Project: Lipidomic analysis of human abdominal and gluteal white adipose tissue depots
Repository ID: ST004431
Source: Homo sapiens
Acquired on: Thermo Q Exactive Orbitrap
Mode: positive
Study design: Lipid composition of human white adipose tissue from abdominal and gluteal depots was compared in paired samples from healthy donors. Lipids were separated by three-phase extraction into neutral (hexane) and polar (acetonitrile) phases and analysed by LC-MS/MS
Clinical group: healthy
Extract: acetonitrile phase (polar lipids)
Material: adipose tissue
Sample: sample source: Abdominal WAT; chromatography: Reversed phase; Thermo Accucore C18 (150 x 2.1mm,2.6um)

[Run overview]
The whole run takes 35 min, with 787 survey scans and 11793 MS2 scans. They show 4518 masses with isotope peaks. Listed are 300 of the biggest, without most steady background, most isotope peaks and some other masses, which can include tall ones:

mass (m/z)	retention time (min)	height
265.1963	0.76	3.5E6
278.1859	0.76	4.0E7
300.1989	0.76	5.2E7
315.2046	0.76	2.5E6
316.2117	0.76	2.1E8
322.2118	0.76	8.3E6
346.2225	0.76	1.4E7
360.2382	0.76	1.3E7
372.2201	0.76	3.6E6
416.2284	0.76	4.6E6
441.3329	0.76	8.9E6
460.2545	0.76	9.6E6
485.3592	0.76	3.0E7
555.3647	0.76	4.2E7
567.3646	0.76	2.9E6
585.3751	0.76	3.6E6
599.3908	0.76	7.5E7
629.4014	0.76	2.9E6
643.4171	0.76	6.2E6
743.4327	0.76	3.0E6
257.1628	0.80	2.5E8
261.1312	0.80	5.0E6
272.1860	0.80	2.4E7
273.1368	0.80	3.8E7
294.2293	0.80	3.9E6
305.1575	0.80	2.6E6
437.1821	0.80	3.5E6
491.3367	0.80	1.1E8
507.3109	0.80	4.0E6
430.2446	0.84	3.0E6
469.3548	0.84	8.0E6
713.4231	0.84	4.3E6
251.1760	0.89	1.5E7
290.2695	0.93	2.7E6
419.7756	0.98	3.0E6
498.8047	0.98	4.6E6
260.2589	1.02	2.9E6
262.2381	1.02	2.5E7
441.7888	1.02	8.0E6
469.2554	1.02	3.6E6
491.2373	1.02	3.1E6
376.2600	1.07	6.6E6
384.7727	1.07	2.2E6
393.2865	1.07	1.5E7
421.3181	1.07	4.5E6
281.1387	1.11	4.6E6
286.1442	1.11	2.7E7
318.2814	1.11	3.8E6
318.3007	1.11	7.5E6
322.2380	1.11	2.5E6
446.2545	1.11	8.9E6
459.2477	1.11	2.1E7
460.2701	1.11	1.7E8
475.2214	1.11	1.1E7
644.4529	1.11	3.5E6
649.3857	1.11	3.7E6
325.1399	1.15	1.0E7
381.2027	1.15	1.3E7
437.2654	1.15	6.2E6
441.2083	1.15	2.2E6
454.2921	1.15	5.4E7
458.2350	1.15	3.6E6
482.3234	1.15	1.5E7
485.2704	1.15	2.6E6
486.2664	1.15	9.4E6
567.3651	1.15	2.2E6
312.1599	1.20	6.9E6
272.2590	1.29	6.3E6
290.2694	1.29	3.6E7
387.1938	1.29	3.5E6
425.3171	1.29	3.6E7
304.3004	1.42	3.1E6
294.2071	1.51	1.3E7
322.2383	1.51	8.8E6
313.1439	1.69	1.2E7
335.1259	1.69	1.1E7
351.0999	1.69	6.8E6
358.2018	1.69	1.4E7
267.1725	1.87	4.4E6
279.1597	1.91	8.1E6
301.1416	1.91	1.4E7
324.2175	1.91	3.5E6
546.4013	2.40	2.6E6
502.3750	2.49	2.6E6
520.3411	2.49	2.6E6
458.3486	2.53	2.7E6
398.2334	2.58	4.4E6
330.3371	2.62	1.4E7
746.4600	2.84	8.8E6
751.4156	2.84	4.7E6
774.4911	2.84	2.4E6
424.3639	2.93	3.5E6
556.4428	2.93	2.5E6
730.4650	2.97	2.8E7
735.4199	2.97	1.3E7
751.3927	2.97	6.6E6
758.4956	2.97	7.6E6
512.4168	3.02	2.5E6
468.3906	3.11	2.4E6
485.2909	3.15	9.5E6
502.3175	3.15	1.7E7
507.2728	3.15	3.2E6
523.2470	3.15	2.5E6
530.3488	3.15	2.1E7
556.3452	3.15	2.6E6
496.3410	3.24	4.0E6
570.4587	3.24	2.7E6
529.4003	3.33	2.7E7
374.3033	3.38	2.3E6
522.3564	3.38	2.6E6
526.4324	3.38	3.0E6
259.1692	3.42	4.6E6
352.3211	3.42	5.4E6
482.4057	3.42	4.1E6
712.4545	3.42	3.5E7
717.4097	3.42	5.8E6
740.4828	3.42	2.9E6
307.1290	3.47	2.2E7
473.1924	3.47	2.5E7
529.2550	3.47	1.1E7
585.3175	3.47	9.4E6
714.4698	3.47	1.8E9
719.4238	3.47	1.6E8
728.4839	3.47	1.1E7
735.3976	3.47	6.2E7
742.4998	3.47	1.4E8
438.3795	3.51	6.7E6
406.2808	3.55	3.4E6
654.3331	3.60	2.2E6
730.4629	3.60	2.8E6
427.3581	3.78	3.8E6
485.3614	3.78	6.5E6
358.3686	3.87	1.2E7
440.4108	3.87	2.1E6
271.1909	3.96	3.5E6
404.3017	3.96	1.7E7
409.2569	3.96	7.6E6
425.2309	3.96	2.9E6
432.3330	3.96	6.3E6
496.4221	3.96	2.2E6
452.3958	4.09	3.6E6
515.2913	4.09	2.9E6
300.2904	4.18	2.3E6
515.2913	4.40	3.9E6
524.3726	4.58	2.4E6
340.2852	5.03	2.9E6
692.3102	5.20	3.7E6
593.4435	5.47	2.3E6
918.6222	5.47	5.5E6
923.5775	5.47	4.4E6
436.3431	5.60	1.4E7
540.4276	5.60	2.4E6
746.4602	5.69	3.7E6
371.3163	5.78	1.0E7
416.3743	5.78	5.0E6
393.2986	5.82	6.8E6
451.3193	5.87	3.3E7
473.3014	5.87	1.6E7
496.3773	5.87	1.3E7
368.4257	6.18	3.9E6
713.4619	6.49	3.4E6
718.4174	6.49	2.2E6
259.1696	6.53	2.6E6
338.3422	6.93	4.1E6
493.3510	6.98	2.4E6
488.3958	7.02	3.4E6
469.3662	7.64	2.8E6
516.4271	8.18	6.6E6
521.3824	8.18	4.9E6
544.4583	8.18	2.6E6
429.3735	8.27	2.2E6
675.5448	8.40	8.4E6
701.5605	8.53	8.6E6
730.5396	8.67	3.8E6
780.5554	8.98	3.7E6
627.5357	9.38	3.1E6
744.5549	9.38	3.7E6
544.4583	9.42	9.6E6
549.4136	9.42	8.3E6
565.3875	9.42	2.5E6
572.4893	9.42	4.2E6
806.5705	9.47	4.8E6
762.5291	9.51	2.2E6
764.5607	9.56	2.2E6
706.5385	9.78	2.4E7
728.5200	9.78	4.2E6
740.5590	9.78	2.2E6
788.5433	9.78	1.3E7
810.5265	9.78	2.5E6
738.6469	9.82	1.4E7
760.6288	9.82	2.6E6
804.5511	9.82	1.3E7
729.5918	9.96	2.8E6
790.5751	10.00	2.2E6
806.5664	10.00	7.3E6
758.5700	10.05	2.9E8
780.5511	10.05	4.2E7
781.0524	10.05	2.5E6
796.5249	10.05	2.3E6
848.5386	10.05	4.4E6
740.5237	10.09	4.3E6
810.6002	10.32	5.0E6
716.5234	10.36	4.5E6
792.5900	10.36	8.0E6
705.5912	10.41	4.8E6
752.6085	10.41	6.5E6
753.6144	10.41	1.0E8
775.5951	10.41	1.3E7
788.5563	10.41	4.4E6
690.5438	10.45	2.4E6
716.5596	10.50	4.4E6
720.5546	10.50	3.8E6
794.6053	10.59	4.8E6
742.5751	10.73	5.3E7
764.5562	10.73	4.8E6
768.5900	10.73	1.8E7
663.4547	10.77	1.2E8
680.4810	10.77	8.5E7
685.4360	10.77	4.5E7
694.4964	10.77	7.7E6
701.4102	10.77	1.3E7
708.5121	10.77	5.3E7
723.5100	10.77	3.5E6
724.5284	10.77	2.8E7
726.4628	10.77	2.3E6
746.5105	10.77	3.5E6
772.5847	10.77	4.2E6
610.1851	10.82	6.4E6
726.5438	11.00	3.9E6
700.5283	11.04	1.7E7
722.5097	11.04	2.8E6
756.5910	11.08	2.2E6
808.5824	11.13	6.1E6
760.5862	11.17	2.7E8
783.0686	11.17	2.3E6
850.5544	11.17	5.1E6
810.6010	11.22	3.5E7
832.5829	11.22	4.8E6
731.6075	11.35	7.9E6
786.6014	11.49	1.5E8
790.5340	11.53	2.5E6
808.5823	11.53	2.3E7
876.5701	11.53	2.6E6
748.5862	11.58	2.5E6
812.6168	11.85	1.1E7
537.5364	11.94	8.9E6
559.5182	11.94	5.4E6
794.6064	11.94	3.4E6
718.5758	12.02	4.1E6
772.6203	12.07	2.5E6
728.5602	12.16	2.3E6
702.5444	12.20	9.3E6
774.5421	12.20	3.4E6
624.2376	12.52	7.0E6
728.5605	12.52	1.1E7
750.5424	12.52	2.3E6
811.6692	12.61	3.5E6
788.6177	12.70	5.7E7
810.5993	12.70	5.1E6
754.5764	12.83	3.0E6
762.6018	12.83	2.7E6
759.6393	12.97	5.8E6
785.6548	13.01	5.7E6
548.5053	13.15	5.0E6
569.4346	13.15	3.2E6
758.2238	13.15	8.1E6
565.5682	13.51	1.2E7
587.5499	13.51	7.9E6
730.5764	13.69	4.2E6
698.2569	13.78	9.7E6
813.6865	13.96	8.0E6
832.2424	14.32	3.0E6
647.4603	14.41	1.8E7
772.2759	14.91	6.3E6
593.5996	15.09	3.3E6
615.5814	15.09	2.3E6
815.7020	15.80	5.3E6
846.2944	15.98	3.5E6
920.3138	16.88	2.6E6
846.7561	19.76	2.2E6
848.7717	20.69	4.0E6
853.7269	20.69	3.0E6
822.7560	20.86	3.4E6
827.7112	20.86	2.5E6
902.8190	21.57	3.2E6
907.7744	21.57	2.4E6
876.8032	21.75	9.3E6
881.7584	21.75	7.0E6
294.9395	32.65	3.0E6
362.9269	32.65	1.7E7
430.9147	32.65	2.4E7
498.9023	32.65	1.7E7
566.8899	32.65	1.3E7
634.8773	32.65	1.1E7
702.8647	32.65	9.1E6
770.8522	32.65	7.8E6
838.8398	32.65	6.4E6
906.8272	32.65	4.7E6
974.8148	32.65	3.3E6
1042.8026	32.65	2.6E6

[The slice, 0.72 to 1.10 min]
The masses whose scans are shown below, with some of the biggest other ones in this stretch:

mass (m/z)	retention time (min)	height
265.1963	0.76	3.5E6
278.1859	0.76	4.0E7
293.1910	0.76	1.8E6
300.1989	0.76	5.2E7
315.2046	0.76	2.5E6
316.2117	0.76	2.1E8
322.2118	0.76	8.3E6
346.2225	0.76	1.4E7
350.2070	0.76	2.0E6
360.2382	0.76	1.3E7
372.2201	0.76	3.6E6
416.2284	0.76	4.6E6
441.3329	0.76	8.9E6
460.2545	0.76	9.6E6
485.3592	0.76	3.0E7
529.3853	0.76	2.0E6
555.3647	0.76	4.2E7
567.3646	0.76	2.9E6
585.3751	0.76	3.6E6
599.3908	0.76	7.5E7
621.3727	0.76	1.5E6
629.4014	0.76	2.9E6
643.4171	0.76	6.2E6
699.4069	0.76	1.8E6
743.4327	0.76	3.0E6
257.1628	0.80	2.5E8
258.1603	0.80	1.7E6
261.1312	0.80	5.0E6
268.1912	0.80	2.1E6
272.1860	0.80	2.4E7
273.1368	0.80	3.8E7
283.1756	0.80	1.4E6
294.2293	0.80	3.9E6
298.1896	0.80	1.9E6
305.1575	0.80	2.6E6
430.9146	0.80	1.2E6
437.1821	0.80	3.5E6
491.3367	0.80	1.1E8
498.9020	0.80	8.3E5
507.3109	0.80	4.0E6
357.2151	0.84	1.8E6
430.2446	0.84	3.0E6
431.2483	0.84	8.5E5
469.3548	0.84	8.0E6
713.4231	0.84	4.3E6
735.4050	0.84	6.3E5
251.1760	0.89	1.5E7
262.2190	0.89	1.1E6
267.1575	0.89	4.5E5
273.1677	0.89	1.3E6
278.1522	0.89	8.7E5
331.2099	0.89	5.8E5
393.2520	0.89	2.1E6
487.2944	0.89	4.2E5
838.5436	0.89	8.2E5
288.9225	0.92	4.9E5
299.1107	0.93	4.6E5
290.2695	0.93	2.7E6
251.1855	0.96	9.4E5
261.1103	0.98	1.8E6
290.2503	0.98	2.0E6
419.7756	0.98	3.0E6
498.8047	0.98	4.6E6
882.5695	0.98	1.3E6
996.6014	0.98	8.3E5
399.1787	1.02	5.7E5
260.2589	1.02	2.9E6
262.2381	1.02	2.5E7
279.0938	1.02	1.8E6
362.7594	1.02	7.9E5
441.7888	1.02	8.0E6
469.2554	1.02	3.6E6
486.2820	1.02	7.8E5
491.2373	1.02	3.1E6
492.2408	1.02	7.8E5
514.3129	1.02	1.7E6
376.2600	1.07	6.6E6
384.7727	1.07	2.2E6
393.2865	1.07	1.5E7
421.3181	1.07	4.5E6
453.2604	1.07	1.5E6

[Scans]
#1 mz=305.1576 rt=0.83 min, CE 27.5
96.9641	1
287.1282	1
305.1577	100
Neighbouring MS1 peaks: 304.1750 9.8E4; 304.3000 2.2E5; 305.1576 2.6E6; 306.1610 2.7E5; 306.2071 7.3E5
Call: The ion is C12H26NaO7+. This ion alone may not settle the call.

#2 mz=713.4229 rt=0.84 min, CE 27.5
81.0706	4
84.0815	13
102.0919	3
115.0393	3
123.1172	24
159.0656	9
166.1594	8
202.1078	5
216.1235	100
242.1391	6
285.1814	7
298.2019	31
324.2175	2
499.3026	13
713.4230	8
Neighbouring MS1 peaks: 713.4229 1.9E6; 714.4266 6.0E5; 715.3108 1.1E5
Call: Best ion formula, uncertain: C36H61N2O12+. Confidence 0.67.

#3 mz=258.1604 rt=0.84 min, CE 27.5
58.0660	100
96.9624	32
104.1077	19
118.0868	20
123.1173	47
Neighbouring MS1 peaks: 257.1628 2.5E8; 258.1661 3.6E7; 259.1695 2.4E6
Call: Small ions: 123.1173 C9H15+, 104.1077 C5H14NO+. Commonly read as 104.1077 (choline), though other structures fit. The spectrum may be mixed.

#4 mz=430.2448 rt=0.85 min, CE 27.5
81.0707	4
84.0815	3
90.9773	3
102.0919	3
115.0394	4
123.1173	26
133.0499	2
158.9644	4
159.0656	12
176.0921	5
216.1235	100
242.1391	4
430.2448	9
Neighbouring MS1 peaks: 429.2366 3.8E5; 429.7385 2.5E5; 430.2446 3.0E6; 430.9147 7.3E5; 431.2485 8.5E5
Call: [M+H]+ of C21H35NO8, probably COC(=O)CCC(=O)OCCN1C(C)(C)CC(OC(=O)CCC(=O)OC)CC1(C)C. Confidence 0.77.
Candidates for C21H35NO8 [M+H]+, with the chance of each: COC(=O)CCC(=O)OCCN1C(C)(C)CC(OC(=O)CCC(=O)OC)CC1(C)C (77%); other (23%)

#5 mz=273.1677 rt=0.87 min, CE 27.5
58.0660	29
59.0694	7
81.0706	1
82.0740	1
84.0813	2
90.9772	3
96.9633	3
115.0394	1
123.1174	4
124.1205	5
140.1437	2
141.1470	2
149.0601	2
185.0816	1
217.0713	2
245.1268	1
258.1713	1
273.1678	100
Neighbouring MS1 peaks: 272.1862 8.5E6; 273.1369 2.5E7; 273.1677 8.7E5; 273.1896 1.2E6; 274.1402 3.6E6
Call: The ion is C12H26NaO5+. This ion alone may not settle the call. The spectrum may be mixed.

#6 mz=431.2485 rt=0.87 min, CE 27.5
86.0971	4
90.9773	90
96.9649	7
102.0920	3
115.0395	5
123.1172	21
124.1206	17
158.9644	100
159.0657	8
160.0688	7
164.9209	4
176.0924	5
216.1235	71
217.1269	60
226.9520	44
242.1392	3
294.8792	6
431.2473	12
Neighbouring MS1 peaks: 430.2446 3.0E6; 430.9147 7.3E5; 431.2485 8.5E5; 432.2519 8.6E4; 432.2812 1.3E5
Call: The ion is C21H36NO8+. What was isolated is the M+1 isotope of that ion.

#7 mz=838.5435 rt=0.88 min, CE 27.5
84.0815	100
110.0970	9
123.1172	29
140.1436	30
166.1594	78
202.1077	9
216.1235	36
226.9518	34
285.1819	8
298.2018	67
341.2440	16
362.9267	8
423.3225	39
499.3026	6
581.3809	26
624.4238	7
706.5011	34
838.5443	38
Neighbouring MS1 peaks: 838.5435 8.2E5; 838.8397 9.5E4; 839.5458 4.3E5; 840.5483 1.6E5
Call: Neutral losses: C5H8O4 to 706.5011. Small ions: 166.1594 C11H20N+, 140.1436 C9H18N+, 123.1172 C9H15+, 110.0970 C7H12N+, 84.0815 C5H10N+. Commonly read as 84.0815 (lysine or pipecolate immonium), though other structures fit.

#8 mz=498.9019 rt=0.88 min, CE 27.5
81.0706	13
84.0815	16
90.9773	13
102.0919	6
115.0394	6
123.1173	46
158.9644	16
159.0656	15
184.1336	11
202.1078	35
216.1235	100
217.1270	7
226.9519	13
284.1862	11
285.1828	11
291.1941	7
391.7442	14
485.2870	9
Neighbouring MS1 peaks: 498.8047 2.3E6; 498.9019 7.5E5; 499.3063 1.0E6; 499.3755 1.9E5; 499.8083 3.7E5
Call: Small ions: 159.0656 C7H11O4+, 123.1173 C9H15+, 102.0919 C5H12NO+, 84.0815 C5H10N+, 81.0706 C6H9+. Commonly read as 84.0815 (lysine or pipecolate immonium), though other structures fit. The spectrum may be mixed.

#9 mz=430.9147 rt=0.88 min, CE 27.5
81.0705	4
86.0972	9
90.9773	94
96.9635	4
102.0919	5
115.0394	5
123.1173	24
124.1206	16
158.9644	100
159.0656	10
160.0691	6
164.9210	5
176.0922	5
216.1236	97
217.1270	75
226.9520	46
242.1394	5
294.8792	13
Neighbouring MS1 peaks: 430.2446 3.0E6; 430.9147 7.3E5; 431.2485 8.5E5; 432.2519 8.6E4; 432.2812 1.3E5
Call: Likely salt cluster ion. This ion alone may not settle the call. Confidence 0.90. The spectrum may be mixed.

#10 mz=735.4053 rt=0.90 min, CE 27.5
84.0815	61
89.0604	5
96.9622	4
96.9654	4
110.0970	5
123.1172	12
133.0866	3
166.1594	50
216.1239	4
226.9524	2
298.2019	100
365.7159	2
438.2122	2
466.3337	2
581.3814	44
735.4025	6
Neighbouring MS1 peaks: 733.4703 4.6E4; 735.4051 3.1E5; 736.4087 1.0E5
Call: Small ions: 166.1594 C11H20N+, 123.1172 C9H15+, 110.0970 C7H12N+, 89.0604 C4H9O2+, 84.0815 C5H10N+. Commonly read as 84.0815 (lysine or pipecolate immonium), though other structures fit. Tentative formulas, best first: C36H60N2NaO12+, score 0.14.

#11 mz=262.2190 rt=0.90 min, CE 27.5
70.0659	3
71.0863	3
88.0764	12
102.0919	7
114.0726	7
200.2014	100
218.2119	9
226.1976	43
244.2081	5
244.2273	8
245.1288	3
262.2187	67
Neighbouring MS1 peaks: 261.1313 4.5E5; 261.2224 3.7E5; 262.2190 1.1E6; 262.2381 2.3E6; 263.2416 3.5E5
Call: Neutral losses: 2 H2O to 226.1976. Small ions: 102.0919 C5H12NO+, 88.0764 C4H10NO+. The spectrum may be mixed.

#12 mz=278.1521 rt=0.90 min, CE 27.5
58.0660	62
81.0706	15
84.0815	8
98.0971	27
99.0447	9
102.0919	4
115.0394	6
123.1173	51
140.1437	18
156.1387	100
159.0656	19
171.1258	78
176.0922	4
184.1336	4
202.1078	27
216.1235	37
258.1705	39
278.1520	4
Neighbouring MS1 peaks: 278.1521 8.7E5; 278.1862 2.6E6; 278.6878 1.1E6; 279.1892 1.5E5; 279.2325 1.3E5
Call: Small ions: 156.1387 C9H18NO+, 140.1437 C9H18N+, 123.1173 C9H15+, 99.0447 C5H7O2+, 98.0971 C6H12N+. The spectrum may be mixed.

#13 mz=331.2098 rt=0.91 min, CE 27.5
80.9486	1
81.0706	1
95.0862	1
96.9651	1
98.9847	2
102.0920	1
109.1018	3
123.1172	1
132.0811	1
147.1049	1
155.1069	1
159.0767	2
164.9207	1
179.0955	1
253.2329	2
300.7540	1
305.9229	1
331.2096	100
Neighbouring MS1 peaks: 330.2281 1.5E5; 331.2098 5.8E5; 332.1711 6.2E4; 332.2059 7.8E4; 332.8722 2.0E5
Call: The ion is C15H32NaO6+. This ion alone may not settle the call.

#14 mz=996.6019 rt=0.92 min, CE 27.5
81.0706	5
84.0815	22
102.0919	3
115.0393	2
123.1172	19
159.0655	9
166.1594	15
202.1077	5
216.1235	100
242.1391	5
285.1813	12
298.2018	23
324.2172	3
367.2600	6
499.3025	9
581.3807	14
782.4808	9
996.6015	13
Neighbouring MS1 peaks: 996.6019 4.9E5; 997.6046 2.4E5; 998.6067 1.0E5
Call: Small ions: 166.1594 C11H20N+, 159.0655 C7H11O4+, 123.1172 C9H15+, 84.0815 C5H10N+. Commonly read as 84.0815 (lysine or pipecolate immonium), though other structures fit.

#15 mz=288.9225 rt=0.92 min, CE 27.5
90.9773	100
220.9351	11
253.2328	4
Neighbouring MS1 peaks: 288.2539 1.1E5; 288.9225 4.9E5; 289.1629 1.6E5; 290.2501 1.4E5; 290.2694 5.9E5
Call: Likely inorganic or metal-containing ion. Confidence 0.80.

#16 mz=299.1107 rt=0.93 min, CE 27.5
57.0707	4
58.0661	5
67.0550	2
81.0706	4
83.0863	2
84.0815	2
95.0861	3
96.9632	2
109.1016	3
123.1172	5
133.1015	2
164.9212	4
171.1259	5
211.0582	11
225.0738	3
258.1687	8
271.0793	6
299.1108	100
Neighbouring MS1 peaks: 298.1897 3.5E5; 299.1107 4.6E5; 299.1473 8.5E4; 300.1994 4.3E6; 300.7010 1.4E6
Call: Neutral losses: C2H4 to 271.0793. Small ions: 133.1015 C10H13+, 109.1016 C8H13+, 95.0861 C7H11+, 83.0863 C6H11+, 81.0706 C6H9+.

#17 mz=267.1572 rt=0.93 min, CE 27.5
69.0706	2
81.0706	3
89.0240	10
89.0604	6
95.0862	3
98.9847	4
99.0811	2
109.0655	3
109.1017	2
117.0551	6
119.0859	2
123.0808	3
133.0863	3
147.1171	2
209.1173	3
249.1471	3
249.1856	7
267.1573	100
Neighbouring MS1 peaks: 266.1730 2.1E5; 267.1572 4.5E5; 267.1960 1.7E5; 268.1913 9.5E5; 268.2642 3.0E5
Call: Neutral losses: H2O to 249.1471. Best ion formula, uncertain: C13H24NaO4+. This ion alone may not settle the call. Confidence 0.65.

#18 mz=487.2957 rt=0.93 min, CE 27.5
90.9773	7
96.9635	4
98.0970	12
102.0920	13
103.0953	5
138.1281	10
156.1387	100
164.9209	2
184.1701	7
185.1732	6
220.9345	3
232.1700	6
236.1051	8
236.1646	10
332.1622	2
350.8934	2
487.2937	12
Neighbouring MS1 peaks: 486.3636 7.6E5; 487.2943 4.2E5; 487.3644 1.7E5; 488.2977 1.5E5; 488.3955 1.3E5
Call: Small ions: 156.1387 C9H18NO+, 138.1281 C9H16N+, 102.0920 C5H12NO+, 98.0970 C6H12N+. Tentative formulas, best first: C31H39N2O3+, score 0.10.

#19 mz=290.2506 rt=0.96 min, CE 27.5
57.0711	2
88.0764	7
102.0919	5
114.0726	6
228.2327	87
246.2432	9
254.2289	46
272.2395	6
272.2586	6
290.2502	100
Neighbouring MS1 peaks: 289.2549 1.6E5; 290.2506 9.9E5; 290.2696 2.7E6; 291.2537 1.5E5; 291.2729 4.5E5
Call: Neutral losses: 2 H2O to 254.2289. Best ion formula, uncertain: C16H34NO3+. What was isolated is the M+2 isotope of that ion. Confidence 0.78. The spectrum may be mixed.

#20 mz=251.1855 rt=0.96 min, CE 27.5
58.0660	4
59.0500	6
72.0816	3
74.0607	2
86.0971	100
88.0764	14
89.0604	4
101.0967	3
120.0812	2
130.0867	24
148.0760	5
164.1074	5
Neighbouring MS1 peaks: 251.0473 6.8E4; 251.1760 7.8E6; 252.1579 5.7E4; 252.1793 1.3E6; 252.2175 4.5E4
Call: Small ions: 88.0764 C4H10NO+, 86.0971 C5H12N+. Commonly read as 86.0971 (leucine or isoleucine immonium), though other structures fit. The spectrum may be mixed.

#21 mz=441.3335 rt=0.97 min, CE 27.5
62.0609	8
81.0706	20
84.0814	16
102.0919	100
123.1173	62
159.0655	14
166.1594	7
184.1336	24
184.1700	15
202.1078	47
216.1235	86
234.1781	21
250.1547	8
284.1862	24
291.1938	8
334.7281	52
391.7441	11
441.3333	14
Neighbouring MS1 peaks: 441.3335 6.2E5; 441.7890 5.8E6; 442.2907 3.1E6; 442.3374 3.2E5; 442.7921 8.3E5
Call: Best ion formula, uncertain: C24H45N2O5+. Confidence 0.52. The spectrum may be mixed.

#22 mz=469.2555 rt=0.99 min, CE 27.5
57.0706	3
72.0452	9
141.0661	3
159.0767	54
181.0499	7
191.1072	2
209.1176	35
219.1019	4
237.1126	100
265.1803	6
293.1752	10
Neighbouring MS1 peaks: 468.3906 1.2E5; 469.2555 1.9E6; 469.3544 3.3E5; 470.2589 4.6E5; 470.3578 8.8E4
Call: Small ions: 159.0767 C6H11N2O3+. Tentative formulas, best first: C23H37N2O8+, score 0.83. If right, neutral C23H36N2O8, [M+H]+.

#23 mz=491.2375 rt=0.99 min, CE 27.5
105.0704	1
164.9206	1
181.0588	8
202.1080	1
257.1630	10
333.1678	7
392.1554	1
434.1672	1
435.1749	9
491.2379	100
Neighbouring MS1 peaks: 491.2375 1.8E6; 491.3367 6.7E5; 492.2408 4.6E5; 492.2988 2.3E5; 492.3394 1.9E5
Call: Neutral losses: C4H8 to 435.1749. Small ions: 105.0704 C8H9+. Tentative formulas, best first: C23H36N2NaO8+, score 0.42.

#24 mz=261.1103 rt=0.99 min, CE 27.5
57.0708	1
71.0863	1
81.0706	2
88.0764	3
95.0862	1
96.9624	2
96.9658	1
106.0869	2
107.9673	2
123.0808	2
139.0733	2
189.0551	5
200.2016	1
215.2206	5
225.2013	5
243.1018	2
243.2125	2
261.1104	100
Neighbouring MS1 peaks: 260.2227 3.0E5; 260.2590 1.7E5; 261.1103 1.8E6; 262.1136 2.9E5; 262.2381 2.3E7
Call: Small ions: 123.0808 C8H11O+, 106.0869 C4H12NO2+, 95.0862 C7H11+, 88.0764 C4H10NO+, 81.0706 C6H9+.

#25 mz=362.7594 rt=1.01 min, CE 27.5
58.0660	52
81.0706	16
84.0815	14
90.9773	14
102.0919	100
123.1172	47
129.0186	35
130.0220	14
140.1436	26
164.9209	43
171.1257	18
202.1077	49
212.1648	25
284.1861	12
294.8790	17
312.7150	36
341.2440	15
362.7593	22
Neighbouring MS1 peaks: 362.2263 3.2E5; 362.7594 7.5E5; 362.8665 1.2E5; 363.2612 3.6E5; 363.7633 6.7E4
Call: Likely multiply charged ion. This ion alone may not settle the call. Confidence 0.90.

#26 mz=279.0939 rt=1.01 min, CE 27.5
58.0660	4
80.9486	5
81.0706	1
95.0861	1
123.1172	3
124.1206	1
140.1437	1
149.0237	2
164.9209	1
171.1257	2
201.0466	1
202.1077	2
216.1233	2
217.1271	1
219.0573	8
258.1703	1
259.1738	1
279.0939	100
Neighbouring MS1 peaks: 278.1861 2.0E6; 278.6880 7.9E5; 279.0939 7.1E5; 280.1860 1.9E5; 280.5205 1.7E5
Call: Best ion formula, uncertain: C18H16OP+. The spectrum may be mixed.

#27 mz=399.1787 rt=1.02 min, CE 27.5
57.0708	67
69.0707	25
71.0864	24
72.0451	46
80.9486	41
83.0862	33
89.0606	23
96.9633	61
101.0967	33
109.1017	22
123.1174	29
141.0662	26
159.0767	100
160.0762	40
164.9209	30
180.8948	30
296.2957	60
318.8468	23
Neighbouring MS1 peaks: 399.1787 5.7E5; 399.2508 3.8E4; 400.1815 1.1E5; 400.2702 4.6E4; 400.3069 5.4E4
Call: The ion is C18H32KO7+. This ion alone may not settle the call. Much of the strong signal is not assigned to this ion.

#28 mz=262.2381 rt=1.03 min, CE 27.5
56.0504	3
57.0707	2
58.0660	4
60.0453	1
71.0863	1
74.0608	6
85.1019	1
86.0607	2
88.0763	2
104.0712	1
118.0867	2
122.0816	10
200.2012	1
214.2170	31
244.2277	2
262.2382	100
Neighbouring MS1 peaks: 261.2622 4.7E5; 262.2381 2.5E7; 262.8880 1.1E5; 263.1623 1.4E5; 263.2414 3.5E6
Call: [M+H]+ of C14H31NO3; a weak lead is N,N-bis(2-hydroxyethyl)decan-1-amine oxide, CCCCCCCCCC[N+]([O-])(CCO)CCO or something close to it. Confidence 0.64.

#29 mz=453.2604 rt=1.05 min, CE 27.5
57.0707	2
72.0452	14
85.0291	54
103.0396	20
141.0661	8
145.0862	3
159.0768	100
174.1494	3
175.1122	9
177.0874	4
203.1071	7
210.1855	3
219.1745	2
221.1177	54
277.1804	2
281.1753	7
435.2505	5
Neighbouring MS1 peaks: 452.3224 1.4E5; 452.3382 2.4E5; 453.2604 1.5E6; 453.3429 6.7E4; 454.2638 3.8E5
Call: Small ions: 159.0768 C6H11N2O3+, 141.0661 C6H9N2O2+, 103.0396 C4H7O3+, 85.0291 C4H5O2+. Tentative formulas, best first: C23H37N2O7+, score 0.87. If right, neutral C23H36N2O7, [M+H]+.

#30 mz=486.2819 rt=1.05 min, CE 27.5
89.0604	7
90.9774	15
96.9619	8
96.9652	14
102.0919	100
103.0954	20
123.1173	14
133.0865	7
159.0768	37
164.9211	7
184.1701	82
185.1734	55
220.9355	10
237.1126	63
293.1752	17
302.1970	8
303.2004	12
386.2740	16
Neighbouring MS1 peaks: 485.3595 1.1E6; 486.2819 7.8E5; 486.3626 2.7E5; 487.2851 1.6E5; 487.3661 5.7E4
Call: Small ions: 159.0768 C6H11N2O3+, 133.0865 C6H13O3+, 123.1173 C9H15+, 102.0919 C5H12NO+, 89.0604 C4H9O2+.

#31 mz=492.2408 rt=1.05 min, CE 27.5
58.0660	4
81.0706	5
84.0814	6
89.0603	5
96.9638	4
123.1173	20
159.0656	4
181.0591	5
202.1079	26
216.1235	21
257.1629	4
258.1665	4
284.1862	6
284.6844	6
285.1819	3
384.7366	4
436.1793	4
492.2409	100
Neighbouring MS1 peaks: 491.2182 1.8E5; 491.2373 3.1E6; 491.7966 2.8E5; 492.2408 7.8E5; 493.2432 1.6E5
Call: Neutral losses: C4H8 to 436.1793. Small ions: 159.0656 C7H11O4+, 123.1173 C9H15+, 89.0603 C4H9O2+, 84.0814 C5H10N+, 81.0706 C6H9+. Commonly read as 89.0603 (polyethylene glycol unit), 84.0814 (lysine or pipecolate immonium), though other structures fit.

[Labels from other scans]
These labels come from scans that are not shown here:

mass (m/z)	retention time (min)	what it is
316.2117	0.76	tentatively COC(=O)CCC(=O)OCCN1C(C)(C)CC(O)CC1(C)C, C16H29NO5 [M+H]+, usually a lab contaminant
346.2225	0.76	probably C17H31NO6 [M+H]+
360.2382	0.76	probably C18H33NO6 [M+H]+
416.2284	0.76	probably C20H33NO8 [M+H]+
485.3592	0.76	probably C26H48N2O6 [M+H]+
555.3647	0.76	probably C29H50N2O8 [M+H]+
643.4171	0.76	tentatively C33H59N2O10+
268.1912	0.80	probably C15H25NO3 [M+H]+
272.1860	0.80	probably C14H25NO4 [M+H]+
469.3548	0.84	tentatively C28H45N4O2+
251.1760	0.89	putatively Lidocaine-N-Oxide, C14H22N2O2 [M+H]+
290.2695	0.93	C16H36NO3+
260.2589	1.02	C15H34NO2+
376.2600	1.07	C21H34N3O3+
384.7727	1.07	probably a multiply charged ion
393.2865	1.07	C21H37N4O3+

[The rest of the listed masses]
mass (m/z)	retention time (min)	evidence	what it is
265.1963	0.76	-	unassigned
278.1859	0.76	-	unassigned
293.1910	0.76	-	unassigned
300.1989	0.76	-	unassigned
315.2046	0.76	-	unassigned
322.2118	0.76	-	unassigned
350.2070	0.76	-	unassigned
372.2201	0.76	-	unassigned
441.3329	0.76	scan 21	tentatively C24H45N2O5+ (the spectrum may be mixed)
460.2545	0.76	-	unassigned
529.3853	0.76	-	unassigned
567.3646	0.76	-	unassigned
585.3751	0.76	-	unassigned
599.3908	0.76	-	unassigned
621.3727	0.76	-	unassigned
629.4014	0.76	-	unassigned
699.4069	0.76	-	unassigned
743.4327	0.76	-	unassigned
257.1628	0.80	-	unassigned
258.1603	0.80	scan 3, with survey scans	probably an isotope peak of 257.1628
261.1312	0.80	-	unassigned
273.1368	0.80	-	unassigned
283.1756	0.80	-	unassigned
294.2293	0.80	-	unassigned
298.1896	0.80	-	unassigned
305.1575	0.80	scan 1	probably C12H26NaO7+
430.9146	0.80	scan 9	probably a salt cluster ion
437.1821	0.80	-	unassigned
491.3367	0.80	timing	probably [M+Na]+ of the molecule that gives 469.3548 (tentatively C28H44N4O2)
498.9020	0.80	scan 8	unassigned
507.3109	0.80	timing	probably [M+K]+ of the molecule that gives 469.3548 (tentatively C28H44N4O2)
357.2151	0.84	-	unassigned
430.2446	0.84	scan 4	likely COC(=O)CCC(=O)OCCN1C(C)(C)CC(OC(=O)CCC(=O)OC)CC1(C)C, C21H35NO8 [M+H]+, usually a lab contaminant
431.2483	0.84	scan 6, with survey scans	probably an isotope peak of 430.2446
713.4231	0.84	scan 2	tentatively C36H61N2O12+
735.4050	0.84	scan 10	unassigned
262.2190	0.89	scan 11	unassigned
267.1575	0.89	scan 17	tentatively C13H24NaO4+
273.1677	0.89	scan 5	probably C12H26NaO5+ (the spectrum may be mixed)
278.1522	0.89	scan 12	unassigned
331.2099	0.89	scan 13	probably C15H32NaO6+
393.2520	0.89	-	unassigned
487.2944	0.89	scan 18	unassigned
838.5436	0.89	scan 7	unassigned
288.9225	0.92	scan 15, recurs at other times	probably an inorganic or metal-containing ion (perhaps background, or a peak's tail)
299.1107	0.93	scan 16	unassigned
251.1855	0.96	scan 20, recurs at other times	unassigned (perhaps background, or a peak's tail)
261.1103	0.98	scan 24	unassigned
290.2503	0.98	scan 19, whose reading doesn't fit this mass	unassigned
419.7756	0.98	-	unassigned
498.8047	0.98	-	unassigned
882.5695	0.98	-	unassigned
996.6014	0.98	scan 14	unassigned
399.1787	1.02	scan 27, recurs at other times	probably C18H32KO7+ (the spectrum may be mixed) (perhaps background, or a peak's tail)
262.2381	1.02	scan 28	tentatively N,N-bis(2-hydroxyethyl)decan-1-amine oxide or an isomer, C14H31NO3 [M+H]+, usually a lab contaminant
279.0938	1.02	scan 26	tentatively C18H16OP+ (the spectrum may be mixed)
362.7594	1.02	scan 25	probably a multiply charged ion
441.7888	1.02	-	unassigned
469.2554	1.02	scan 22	unassigned
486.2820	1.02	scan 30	unassigned
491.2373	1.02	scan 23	unassigned
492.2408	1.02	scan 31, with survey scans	probably an isotope peak of 491.2373
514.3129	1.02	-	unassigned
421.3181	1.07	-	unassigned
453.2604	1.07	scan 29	unassigned

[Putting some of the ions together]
- At 0.84 min, 3 masses probably come from one molecule, C28H44N4O2: 469.3548 [M+H]+, 491.3367 [M+Na]+ and 507.3109 [M+K]+.